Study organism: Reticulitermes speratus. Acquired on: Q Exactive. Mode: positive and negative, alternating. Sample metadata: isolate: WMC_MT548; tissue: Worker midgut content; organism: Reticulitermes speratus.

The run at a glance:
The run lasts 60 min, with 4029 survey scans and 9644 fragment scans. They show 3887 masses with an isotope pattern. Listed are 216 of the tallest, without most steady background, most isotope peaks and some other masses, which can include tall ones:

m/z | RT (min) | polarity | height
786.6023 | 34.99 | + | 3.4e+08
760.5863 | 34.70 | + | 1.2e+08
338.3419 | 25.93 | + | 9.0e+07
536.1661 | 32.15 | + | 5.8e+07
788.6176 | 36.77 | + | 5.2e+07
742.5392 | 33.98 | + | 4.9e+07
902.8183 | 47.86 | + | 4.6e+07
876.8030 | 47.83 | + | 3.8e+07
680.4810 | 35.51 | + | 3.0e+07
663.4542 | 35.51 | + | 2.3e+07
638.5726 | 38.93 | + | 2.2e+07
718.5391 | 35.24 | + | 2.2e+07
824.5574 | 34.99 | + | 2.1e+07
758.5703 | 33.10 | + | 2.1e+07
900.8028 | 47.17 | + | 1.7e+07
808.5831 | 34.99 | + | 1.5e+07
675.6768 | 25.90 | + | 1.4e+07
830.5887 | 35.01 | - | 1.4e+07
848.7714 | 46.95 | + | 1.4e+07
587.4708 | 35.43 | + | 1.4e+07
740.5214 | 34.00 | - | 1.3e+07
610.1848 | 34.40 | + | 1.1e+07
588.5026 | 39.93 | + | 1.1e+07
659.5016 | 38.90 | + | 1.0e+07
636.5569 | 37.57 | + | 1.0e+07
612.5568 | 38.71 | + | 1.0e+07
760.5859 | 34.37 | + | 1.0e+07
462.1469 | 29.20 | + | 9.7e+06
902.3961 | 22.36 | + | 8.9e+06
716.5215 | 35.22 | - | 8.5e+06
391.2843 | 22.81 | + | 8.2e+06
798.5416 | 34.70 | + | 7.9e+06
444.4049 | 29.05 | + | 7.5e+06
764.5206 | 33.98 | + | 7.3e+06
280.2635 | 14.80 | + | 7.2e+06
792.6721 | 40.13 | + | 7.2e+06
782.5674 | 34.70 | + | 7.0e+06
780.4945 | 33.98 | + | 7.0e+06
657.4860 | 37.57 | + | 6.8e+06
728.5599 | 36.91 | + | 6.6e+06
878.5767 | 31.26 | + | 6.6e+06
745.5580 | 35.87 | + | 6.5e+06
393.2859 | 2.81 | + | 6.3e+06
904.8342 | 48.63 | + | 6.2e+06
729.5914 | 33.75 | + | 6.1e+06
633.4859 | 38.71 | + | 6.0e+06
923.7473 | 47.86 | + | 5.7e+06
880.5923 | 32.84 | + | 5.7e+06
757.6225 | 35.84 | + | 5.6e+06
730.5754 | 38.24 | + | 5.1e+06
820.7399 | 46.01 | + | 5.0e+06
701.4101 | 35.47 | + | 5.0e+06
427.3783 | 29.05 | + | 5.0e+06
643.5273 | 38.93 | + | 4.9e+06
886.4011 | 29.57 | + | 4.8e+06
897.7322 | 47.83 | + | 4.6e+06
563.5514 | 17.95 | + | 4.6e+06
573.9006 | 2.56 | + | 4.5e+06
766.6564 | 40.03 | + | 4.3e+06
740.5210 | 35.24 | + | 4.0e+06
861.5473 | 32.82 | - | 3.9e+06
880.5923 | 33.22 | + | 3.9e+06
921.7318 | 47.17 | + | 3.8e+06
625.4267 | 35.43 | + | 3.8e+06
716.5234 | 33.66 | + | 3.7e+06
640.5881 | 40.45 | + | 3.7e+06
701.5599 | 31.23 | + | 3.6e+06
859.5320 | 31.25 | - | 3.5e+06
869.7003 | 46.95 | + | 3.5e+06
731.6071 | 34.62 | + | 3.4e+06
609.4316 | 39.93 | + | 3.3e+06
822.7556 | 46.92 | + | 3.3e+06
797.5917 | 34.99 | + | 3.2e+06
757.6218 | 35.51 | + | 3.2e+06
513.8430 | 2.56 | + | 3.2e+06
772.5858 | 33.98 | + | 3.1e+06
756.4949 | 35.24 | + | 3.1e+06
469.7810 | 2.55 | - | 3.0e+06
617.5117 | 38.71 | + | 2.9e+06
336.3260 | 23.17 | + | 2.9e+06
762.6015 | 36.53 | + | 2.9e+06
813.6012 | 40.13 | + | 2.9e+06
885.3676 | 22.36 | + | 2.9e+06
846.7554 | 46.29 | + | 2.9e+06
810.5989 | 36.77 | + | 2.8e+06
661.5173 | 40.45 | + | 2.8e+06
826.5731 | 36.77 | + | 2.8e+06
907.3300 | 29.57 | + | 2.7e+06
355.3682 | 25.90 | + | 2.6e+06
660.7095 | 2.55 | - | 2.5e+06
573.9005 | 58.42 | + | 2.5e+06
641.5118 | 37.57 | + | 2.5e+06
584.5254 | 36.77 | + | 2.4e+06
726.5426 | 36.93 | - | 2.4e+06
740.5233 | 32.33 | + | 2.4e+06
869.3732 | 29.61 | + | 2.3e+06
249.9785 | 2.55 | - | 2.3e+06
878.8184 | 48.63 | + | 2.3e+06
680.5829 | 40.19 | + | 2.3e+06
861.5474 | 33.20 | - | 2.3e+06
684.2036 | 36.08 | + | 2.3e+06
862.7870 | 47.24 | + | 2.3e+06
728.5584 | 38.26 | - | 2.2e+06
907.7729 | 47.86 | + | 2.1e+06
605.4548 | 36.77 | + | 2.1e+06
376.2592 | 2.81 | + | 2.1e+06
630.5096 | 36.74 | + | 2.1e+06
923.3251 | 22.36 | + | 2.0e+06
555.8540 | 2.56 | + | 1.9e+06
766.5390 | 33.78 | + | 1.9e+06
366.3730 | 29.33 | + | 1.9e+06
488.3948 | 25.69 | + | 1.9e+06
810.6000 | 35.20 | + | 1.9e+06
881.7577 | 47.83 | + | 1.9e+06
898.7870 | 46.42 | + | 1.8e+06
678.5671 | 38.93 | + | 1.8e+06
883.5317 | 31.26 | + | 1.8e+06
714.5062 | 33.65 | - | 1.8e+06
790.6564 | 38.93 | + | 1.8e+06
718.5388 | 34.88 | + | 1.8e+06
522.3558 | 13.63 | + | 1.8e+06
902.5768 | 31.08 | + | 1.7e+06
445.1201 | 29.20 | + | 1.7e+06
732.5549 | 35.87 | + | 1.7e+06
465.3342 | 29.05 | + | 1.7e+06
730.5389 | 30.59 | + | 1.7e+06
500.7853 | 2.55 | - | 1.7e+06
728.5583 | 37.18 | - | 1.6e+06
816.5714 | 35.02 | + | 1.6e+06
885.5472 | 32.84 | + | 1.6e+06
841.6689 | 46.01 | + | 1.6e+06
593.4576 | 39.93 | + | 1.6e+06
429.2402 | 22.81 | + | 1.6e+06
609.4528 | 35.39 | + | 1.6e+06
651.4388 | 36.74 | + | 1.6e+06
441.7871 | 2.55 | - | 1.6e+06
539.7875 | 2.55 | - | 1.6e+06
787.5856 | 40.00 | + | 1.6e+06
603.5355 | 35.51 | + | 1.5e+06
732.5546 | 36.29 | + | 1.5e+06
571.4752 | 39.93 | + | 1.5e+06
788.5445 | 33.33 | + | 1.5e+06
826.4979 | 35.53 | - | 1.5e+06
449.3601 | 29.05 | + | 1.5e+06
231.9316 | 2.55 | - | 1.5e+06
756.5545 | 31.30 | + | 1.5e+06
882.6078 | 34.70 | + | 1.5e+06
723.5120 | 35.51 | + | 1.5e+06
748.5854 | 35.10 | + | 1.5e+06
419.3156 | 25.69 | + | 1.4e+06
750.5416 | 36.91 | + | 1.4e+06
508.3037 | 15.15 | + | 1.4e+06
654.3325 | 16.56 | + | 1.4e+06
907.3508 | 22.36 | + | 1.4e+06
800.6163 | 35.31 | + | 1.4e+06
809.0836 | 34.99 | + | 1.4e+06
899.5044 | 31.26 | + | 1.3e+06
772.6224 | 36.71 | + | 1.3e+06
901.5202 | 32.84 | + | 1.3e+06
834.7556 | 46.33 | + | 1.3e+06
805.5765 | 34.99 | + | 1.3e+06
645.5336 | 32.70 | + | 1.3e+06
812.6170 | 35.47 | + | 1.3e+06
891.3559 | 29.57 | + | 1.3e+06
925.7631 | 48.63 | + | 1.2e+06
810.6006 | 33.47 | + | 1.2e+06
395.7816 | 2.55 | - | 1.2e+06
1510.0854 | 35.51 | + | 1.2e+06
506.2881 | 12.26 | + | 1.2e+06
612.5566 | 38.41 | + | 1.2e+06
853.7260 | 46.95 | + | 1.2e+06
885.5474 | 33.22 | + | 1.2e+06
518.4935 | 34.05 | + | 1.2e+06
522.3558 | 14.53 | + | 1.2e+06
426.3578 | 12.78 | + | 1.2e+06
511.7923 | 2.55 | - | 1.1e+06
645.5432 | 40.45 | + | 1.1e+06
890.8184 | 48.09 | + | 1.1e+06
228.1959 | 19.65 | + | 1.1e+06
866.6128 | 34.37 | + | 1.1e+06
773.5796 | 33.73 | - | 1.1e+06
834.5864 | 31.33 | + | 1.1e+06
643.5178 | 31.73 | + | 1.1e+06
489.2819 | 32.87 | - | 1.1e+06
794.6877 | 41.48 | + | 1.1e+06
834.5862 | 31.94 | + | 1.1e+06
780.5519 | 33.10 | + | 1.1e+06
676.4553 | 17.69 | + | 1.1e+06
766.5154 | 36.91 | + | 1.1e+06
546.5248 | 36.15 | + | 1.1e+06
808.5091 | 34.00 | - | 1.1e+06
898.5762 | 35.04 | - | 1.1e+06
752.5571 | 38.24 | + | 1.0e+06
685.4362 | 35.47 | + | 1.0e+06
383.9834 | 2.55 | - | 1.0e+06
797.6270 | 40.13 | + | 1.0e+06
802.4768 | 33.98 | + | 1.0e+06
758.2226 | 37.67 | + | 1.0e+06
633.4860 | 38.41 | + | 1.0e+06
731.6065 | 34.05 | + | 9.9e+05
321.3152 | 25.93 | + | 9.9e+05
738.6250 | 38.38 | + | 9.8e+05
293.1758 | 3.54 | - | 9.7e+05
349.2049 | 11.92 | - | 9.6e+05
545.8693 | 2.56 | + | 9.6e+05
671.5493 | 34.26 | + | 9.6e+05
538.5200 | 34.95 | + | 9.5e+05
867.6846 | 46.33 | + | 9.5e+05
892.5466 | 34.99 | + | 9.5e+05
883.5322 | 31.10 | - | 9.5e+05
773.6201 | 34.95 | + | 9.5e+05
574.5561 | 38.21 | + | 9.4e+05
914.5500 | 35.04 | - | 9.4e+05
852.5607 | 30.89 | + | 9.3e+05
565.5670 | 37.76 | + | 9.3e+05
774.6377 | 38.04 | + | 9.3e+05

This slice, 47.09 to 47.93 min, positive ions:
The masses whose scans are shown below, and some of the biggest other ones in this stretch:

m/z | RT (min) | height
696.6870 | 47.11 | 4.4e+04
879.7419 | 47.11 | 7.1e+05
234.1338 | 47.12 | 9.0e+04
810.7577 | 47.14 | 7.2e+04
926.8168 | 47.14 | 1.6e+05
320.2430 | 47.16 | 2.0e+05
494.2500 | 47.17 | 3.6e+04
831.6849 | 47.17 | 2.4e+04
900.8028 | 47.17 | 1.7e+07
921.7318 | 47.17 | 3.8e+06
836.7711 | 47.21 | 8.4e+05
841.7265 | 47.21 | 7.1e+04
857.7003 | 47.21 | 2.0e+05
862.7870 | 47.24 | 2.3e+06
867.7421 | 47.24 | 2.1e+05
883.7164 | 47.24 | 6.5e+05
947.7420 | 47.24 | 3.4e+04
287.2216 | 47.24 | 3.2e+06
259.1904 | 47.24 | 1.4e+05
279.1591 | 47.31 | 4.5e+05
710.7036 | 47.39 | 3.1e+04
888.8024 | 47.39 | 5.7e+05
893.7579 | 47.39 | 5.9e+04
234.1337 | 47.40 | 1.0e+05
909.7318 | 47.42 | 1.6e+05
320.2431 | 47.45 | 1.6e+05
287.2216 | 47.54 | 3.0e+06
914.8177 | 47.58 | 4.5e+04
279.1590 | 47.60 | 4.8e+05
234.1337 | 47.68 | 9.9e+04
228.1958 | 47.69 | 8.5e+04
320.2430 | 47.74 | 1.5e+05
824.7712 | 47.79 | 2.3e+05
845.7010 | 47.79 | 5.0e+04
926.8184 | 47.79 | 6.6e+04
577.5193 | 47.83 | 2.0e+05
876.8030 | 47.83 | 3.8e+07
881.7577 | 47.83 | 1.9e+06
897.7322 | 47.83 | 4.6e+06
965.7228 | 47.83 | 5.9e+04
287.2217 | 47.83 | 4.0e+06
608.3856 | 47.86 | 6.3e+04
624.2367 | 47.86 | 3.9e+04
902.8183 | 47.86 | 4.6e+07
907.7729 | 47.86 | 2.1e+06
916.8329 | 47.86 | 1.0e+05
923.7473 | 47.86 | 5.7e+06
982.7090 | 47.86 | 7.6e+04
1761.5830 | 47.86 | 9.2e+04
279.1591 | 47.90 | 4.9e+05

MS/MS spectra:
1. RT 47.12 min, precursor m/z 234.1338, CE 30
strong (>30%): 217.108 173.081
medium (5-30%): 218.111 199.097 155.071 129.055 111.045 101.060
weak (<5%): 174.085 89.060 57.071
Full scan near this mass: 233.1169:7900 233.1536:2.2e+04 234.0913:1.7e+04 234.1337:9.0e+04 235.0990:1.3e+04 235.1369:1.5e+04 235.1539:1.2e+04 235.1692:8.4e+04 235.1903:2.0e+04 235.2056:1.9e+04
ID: The ion is C10H20NO5+. Confidence 1.00.
Peak assignments:
m/z 57.071 C4H9+ loss of C6H11NO5
m/z 89.060 C4H9O2+ loss of C6H11NO3
m/z 101.060 C5H9O2+ loss of C5H11NO3
m/z 111.045 C6H7O2+
m/z 129.055 C6H9O3+ loss of C4H11NO2
m/z 155.071 C8H11O3+
m/z 173.081 C8H13O4+ loss of C2H7NO
m/z 199.097 C10H15O4+ loss of H2O + NH3
m/z 217.108 C10H17O5+ loss of NH3

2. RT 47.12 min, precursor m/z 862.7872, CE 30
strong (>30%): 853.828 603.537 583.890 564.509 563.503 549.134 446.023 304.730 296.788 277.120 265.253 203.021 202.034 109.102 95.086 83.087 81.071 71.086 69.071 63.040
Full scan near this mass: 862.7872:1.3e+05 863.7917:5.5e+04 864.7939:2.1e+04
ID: Lipid: TG 51:2 (C54H100O6, [M+NH4]+).
Peak assignments:
m/z 69.071 C5H9+
m/z 71.086 C5H11+
m/z 81.071 C6H9+
m/z 83.087 C6H11+
m/z 95.086 C7H11+
m/z 109.102 C8H13+
m/z 265.253 C18H33O+
m/z 603.537 C39H71O4+

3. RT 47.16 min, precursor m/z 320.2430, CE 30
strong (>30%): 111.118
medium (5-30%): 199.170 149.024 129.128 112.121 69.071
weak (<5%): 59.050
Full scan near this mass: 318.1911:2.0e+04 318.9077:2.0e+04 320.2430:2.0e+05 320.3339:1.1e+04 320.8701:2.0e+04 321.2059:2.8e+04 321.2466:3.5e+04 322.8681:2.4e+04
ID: Ion C16H34NO5+, likely [M+NH4]+ of C16H30O5; structure open. Confidence 0.96.
Peak assignments:
m/z 69.071 C5H9+
m/z 111.118 C8H15+
m/z 129.128 C8H17O+ loss of C8H17NO4
m/z 199.170 C12H23O2+ loss of C4H11NO3

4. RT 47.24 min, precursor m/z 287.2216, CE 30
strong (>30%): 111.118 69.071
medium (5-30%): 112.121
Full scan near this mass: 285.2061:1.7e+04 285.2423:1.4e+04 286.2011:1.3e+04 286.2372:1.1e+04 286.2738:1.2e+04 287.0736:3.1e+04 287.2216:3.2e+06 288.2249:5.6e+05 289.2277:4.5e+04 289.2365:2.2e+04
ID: C16H30O4, seen as [M+H]+. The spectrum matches 2,2,4-Trimethyl-1,3-pentadienol diisobutyrate, CC(C)C(=O)OCC(C)(C)C(OC(=O)C(C)C)C(C)C (MSI level 2).
Peak assignments:
m/z 69.071 C5H9+
m/z 111.118 C8H15+ loss of C8H16O4

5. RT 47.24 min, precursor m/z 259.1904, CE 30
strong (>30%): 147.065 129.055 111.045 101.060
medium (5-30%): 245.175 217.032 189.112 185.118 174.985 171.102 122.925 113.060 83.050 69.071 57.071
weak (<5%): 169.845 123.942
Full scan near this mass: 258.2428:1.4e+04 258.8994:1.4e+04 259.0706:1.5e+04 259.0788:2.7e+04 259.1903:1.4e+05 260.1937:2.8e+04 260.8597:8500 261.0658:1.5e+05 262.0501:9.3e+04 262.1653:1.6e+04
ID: C14H26O4, [M+H]+: dibutyladipate or an isomer (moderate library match). C(=O)(CCCCC(=O)OCCCC)OCCCC. (Lipids and lipid-like molecules / Fatty Acyls).
Peak assignments:
m/z 83.050 C5H7O+ loss of C9H20O3
m/z 101.060 C5H9O2+ loss of C9H18O2
m/z 111.045 C6H7O2+
m/z 129.055 C6H9O3+ loss of C8H18O
m/z 147.065 C6H11O4+ loss of C8H16
m/z 185.118 C10H17O3+ loss of C4H10O

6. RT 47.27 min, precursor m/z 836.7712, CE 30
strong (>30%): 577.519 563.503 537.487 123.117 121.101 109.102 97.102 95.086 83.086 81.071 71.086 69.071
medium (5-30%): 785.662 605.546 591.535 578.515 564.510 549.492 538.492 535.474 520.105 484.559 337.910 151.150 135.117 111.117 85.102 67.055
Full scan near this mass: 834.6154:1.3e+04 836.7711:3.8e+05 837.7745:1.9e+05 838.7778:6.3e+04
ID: Lipid: TG 49:1 (C52H98O6, [M+NH4]+).
Peak assignments:
m/z 67.055 C5H7+
m/z 69.071 C5H9+
m/z 71.086 C5H11+
m/z 81.071 C6H9+
m/z 83.086 C6H11+
m/z 85.102 C6H13+
m/z 95.086 C7H11+
m/z 97.102 C7H13+
m/z 109.102 C8H13+
m/z 111.117 C8H15+
m/z 121.101 C9H13+
m/z 123.117 C9H15+
m/z 135.117 C10H15+
m/z 535.474 C34H63O4+
m/z 578.515 C36H68NO4+
m/z 591.535 C38H71O4+

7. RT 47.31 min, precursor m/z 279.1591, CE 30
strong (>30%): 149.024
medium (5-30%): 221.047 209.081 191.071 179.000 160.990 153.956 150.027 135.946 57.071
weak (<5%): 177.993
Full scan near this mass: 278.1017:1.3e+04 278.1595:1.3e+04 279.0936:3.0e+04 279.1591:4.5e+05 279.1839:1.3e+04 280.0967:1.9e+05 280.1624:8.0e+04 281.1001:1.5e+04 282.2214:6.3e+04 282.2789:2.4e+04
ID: Ion C16H23O4+, likely [M+H]+ of C16H22O4; structure open. Confidence 1.00. Class: Benzene and substituted derivatives.
Peak assignments:
m/z 57.071 C4H9+
m/z 149.024 C8H5O3+ loss of C8H18O
m/z 191.071 C11H11O3+ loss of C5H12O
m/z 209.081 C11H13O4+ loss of C5H10

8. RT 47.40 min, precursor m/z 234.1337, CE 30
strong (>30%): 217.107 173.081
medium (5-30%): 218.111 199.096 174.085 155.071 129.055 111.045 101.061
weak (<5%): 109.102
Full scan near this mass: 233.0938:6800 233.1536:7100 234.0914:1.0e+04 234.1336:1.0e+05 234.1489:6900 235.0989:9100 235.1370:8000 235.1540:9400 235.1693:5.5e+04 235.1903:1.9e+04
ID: The ion is C10H20NO5+. Confidence 1.00.
Peak assignments:
m/z 101.061 C5H9O2+ loss of C5H11NO3
m/z 109.102 C8H13+ loss of C2H7NO5
m/z 111.045 C6H7O2+
m/z 129.055 C6H9O3+ loss of C4H11NO2
m/z 155.071 C8H11O3+
m/z 173.081 C8H13O4+ loss of C2H7NO
m/z 199.096 C10H15O4+ loss of H2O + NH3
m/z 217.107 C10H17O5+ loss of NH3

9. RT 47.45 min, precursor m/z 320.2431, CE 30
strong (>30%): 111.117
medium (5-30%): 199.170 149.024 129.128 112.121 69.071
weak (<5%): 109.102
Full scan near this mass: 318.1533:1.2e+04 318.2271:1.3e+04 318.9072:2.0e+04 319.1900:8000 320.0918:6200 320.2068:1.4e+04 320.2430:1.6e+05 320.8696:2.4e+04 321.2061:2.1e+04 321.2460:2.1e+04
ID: Ion C16H34NO5+, likely [M+NH4]+ of C16H30O5; structure open. Confidence 0.96.
Peak assignments:
m/z 69.071 C5H9+
m/z 109.102 C8H13+
m/z 111.117 C8H15+
m/z 129.128 C8H17O+ loss of C8H17NO4
m/z 199.170 C12H23O2+ loss of C4H11NO3

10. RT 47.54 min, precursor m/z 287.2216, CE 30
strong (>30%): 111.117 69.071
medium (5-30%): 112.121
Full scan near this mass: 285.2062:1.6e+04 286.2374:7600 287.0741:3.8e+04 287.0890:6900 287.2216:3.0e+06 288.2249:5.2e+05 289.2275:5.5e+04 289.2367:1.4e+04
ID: [M+H]+ of 2,2,4-Trimethyl-1,3-pentadienol diisobutyrate (C16H30O4); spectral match. CC(C)C(=O)OCC(C)(C)C(OC(=O)C(C)C)C(C)C.
Peak assignments:
m/z 69.071 C5H9+
m/z 111.117 C8H15+ loss of C8H16O4

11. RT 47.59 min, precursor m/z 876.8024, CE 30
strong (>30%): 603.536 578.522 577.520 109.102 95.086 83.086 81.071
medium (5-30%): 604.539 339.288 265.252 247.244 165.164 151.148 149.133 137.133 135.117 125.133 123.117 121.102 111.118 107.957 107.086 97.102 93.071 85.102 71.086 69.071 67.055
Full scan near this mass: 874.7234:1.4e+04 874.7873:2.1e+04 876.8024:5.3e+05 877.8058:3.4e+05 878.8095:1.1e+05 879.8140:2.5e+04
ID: Level 3: TG 52:2 | C55H102O6 | [M+NH4]+.
Peak assignments:
m/z 67.055 C5H7+
m/z 69.071 C5H9+
m/z 71.086 C5H11+
m/z 81.071 C6H9+
m/z 83.086 C6H11+
m/z 85.102 C6H13+
m/z 93.071 C7H9+
m/z 95.086 C7H11+
m/z 97.102 C7H13+
m/z 107.086 C8H11+
m/z 109.102 C8H13+
m/z 111.118 C8H15+
m/z 121.102 C9H13+
m/z 123.117 C9H15+
m/z 125.133 C9H17+
m/z 135.117 C10H15+
m/z 137.133 C10H17+
m/z 149.133 C11H17+
m/z 151.148 C11H19+
m/z 165.164 C12H21+
m/z 247.244 C18H31+
m/z 577.520 C37H69O4+
m/z 603.536 C39H71O4+

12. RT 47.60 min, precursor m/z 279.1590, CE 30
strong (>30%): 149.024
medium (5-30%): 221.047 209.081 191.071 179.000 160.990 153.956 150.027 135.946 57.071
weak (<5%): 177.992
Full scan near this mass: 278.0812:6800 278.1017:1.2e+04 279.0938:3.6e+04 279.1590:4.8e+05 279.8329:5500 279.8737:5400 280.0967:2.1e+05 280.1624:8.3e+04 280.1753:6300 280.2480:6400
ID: Ion C16H23O4+, likely [M+H]+ of C16H22O4; structure open. Confidence 1.00. Class: Benzene and substituted derivatives.
Peak assignments:
m/z 57.071 C4H9+
m/z 149.024 C8H5O3+ loss of C8H18O
m/z 191.071 C11H11O3+ loss of C5H12O
m/z 209.081 C11H13O4+ loss of C5H10

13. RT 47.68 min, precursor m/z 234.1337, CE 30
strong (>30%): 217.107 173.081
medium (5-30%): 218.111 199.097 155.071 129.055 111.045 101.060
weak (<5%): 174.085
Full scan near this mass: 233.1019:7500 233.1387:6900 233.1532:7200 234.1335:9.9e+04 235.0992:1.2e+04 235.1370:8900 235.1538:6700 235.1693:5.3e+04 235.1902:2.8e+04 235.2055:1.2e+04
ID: The ion is C10H20NO5+. Confidence 1.00.
Peak assignments:
m/z 101.060 C5H9O2+ loss of C5H11NO3
m/z 111.045 C6H7O2+
m/z 129.055 C6H9O3+ loss of C4H11NO2
m/z 155.071 C8H11O3+
m/z 173.081 C8H13O4+ loss of C2H7NO
m/z 199.097 C10H15O4+ loss of H2O + NH3
m/z 217.107 C10H17O5+ loss of NH3

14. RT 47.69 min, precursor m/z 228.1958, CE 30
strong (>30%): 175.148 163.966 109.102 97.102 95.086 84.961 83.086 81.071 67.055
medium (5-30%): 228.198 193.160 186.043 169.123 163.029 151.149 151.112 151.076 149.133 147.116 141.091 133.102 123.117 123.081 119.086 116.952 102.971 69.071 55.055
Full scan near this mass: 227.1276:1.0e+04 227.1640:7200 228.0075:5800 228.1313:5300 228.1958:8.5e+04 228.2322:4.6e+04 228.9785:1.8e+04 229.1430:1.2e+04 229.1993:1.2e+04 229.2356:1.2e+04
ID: The ion is C13H26NO2+. Confidence 1.00.
Peak assignments:
m/z 55.055 C4H7+ loss of C9H19NO2
m/z 67.055 C5H7+ loss of C8H19NO2
m/z 69.071 C5H9+ loss of C8H17NO2
m/z 81.071 C6H9+ loss of C7H17NO2
m/z 83.086 C6H11+ loss of C7H15NO2
m/z 95.086 C7H11+ loss of C6H15NO2
m/z 97.102 C7H13+ loss of C6H13NO2
m/z 109.102 C8H13+ loss of C5H13NO2
m/z 119.086 C9H11+
m/z 123.081 C8H11O+
m/z 123.117 C9H15+ loss of C4H11NO2
m/z 133.102 C10H13+
m/z 141.091 C8H13O2+ loss of C5H13N
m/z 147.116 C11H15+
m/z 149.133 C11H17+
m/z 151.112 C10H15O+
m/z 151.149 C11H19+ loss of C2H7NO2
m/z 169.123 C10H17O2+ loss of C3H9N
m/z 175.148 C13H19+ loss of 2 H2O + NH3
m/z 193.160 C13H21O+ loss of H2O + NH3
m/z 228.198 C13H26NO2+ precursor

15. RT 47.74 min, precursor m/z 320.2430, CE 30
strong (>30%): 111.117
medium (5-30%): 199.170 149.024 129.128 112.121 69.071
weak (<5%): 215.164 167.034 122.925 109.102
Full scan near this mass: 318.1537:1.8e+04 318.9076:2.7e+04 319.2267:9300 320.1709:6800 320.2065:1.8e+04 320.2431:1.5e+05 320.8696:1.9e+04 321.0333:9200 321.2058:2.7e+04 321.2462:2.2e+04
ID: The ion is C16H34NO5+. Confidence 0.99.
Peak assignments:
m/z 69.071 C5H9+
m/z 109.102 C8H13+
m/z 111.117 C8H15+
m/z 129.128 C8H17O+ loss of C8H17NO4
m/z 199.170 C12H23O2+ loss of C4H11NO3
m/z 215.164 C12H23O3+ loss of C4H11NO2

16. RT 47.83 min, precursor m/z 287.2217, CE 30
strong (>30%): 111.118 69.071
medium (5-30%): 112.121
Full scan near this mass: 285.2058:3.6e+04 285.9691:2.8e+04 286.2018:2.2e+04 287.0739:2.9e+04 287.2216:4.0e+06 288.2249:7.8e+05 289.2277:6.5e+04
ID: C16H30O4, seen as [M+H]+; assigned to 2,2,4-Trimethyl-1,3-pentadienol diisobutyrate, CC(C)C(=O)OCC(C)(C)C(OC(=O)C(C)C)C(C)C. Confidence 0.93. Class: Carboxylic acids and derivatives.
Peak assignments:
m/z 69.071 C5H9+
m/z 111.118 C8H15+ loss of C8H16O4
Structure candidates for C16H30O4 [M+H]+, most likely first:
2,2,4-Trimethyl-1,3-pentadienol diisobutyrate, CC(C)C(=O)OCC(C)(C)C(OC(=O)C(C)C)C(C)C 0.93
other 0.07

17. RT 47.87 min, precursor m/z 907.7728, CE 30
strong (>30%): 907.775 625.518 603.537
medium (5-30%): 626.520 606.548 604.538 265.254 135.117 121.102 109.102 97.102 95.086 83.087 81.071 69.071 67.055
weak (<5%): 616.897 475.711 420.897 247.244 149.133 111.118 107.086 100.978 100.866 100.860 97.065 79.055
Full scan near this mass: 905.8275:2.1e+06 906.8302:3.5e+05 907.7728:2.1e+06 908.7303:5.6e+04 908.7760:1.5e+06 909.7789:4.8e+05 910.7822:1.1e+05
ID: Level 3: C57H104O6 | [M+Na]+ | TG 54:3 or isomer.
Peak assignments:
m/z 69.071 C5H9+
m/z 81.071 C6H9+
m/z 83.087 C6H11+
m/z 95.086 C7H11+
m/z 97.102 C7H13+
m/z 107.086 C8H11+
m/z 109.102 C8H13+
m/z 111.118 C8H15+
m/z 121.102 C9H13+
m/z 135.117 C10H15+
m/z 149.133 C11H17+
m/z 247.244 C18H31+
m/z 603.537 C39H71O4+
m/z 625.518 C39H70NaO4+
m/z 907.775 C57H104NaO6+ precursor

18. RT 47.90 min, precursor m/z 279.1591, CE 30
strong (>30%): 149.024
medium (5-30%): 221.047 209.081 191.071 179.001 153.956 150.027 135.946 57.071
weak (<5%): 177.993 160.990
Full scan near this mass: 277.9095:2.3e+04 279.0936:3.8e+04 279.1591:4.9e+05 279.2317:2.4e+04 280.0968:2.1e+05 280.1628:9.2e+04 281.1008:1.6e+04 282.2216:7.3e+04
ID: Ion C16H23O4+, likely [M+H]+ of C16H22O4; structure open. Confidence 1.00. Class: Benzene and substituted derivatives.
Peak assignments:
m/z 57.071 C4H9+
m/z 149.024 C8H5O3+ loss of C8H18O
m/z 191.071 C11H11O3+ loss of C5H12O
m/z 209.081 C11H13O4+ loss of C5H10

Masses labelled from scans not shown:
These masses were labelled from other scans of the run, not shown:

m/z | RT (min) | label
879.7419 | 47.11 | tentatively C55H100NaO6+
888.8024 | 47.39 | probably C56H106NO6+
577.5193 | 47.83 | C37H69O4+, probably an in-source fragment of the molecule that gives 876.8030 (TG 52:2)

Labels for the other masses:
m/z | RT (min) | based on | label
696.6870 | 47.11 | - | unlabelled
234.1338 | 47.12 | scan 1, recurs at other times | C10H20NO5+ (perhaps background, or a peak's tail)
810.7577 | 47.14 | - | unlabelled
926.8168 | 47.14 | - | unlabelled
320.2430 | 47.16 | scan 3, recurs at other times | probably C16H30O5 [M+NH4]+ (perhaps background, or a peak's tail)
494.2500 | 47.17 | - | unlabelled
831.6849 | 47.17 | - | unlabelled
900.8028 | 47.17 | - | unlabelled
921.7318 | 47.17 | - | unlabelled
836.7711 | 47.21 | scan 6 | TG 49:1, C52H98O6 [M+NH4]+
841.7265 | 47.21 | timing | probably [M+Na]+ of the molecule that gives 836.7711 (TG 49:1)
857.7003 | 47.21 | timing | probably [M+K]+ of the molecule that gives 836.7711 (TG 49:1)
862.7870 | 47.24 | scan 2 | TG 51:2, C54H100O6 [M+NH4]+
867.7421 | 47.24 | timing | probably [M+Na]+ of the molecule that gives 862.7870 (TG 51:2)
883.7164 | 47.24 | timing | probably [M+K]+ of the molecule that gives 862.7870 (TG 51:2)
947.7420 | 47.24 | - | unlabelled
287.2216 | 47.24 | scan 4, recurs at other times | putatively 2,2,4-Trimethyl-1,3-pentadienol diisobutyrate, C16H30O4 [M+H]+, usually a lab contaminant (perhaps background, or a peak's tail)
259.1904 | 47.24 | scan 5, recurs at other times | tentatively dibutyladipate or an isomer, C14H26O4 [M+H]+, usually a lab contaminant (perhaps background, or a peak's tail)
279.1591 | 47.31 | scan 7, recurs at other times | probably C16H22O4 [M+H]+ (perhaps background, or a peak's tail)
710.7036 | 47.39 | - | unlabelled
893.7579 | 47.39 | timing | probably [M+Na]+ of the molecule that gives 888.8024 (C56H102O6)
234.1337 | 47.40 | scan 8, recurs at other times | C10H20NO5+ (perhaps background, or a peak's tail)
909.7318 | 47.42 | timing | probably [M+K]+ of the molecule that gives 888.8024 (C56H102O6)
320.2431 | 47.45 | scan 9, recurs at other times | probably C16H30O5 [M+NH4]+ (perhaps background, or a peak's tail)
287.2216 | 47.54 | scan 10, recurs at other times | putatively 2,2,4-Trimethyl-1,3-pentadienol diisobutyrate, C16H30O4 [M+H]+, usually a lab contaminant (perhaps background, or a peak's tail)
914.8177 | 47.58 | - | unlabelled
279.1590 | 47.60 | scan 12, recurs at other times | probably C16H22O4 [M+H]+ (perhaps background, or a peak's tail)
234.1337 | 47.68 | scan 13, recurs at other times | C10H20NO5+ (perhaps background, or a peak's tail)
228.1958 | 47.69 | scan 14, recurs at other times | C13H26NO2+ (perhaps background, or a peak's tail)
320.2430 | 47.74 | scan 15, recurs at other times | C16H34NO5+ (perhaps background, or a peak's tail)
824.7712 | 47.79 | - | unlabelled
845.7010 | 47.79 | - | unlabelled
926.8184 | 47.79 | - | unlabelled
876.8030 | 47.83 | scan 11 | TG 52:2, C55H102O6 [M+NH4]+
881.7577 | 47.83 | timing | probably [M+Na]+ of the molecule that gives 876.8030 (TG 52:2)
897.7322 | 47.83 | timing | probably [M+K]+ of the molecule that gives 876.8030 (TG 52:2)
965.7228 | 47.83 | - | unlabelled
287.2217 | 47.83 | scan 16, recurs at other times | 2,2,4-Trimethyl-1,3-pentadienol diisobutyrate, C16H30O4 [M+H]+, usually a lab contaminant (perhaps background, or a peak's tail)
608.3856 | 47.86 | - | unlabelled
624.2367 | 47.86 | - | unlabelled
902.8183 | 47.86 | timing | probably [M+NH4]+ of the molecule that gives 907.7729 (tentatively TG 54:3 or an isomer)
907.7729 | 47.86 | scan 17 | tentatively TG 54:3 or an isomer, C57H104O6 [M+Na]+
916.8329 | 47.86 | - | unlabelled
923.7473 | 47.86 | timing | probably [M+K]+ of the molecule that gives 907.7729 (tentatively TG 54:3 or an isomer)
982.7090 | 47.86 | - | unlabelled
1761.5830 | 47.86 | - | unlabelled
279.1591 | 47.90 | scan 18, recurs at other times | probably C16H22O4 [M+H]+ (perhaps background, or a peak's tail)

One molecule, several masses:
- At 47.21 min, 3 masses probably come from one molecule, TG 49:1 (C52H98O6): 836.7711 [M+NH4]+, 841.7265 [M+Na]+ and 857.7003 [M+K]+.
- At 47.24 min, 3 masses probably come from one molecule, TG 51:2 (C54H100O6): 862.7870 [M+NH4]+, 867.7421 [M+Na]+ and 883.7164 [M+K]+.
- At 47.39 min, 3 masses probably come from one molecule, C56H102O6: 888.8024 [M+NH4]+, 893.7579 [M+Na]+ and 909.7318 [M+K]+.
- At 47.83 min, 4 masses probably come from one molecule, TG 52:2 (C55H102O6): 876.8030 [M+NH4]+, 881.7577 [M+Na]+, 897.7322 [M+K]+ and 577.5193 fragment.
- At 47.86 min, 3 masses probably come from one molecule, tentatively TG 54:3 or an isomer (C57H104O6): 907.7729 [M+Na]+, 902.8183 [M+NH4]+ and 923.7473 [M+K]+.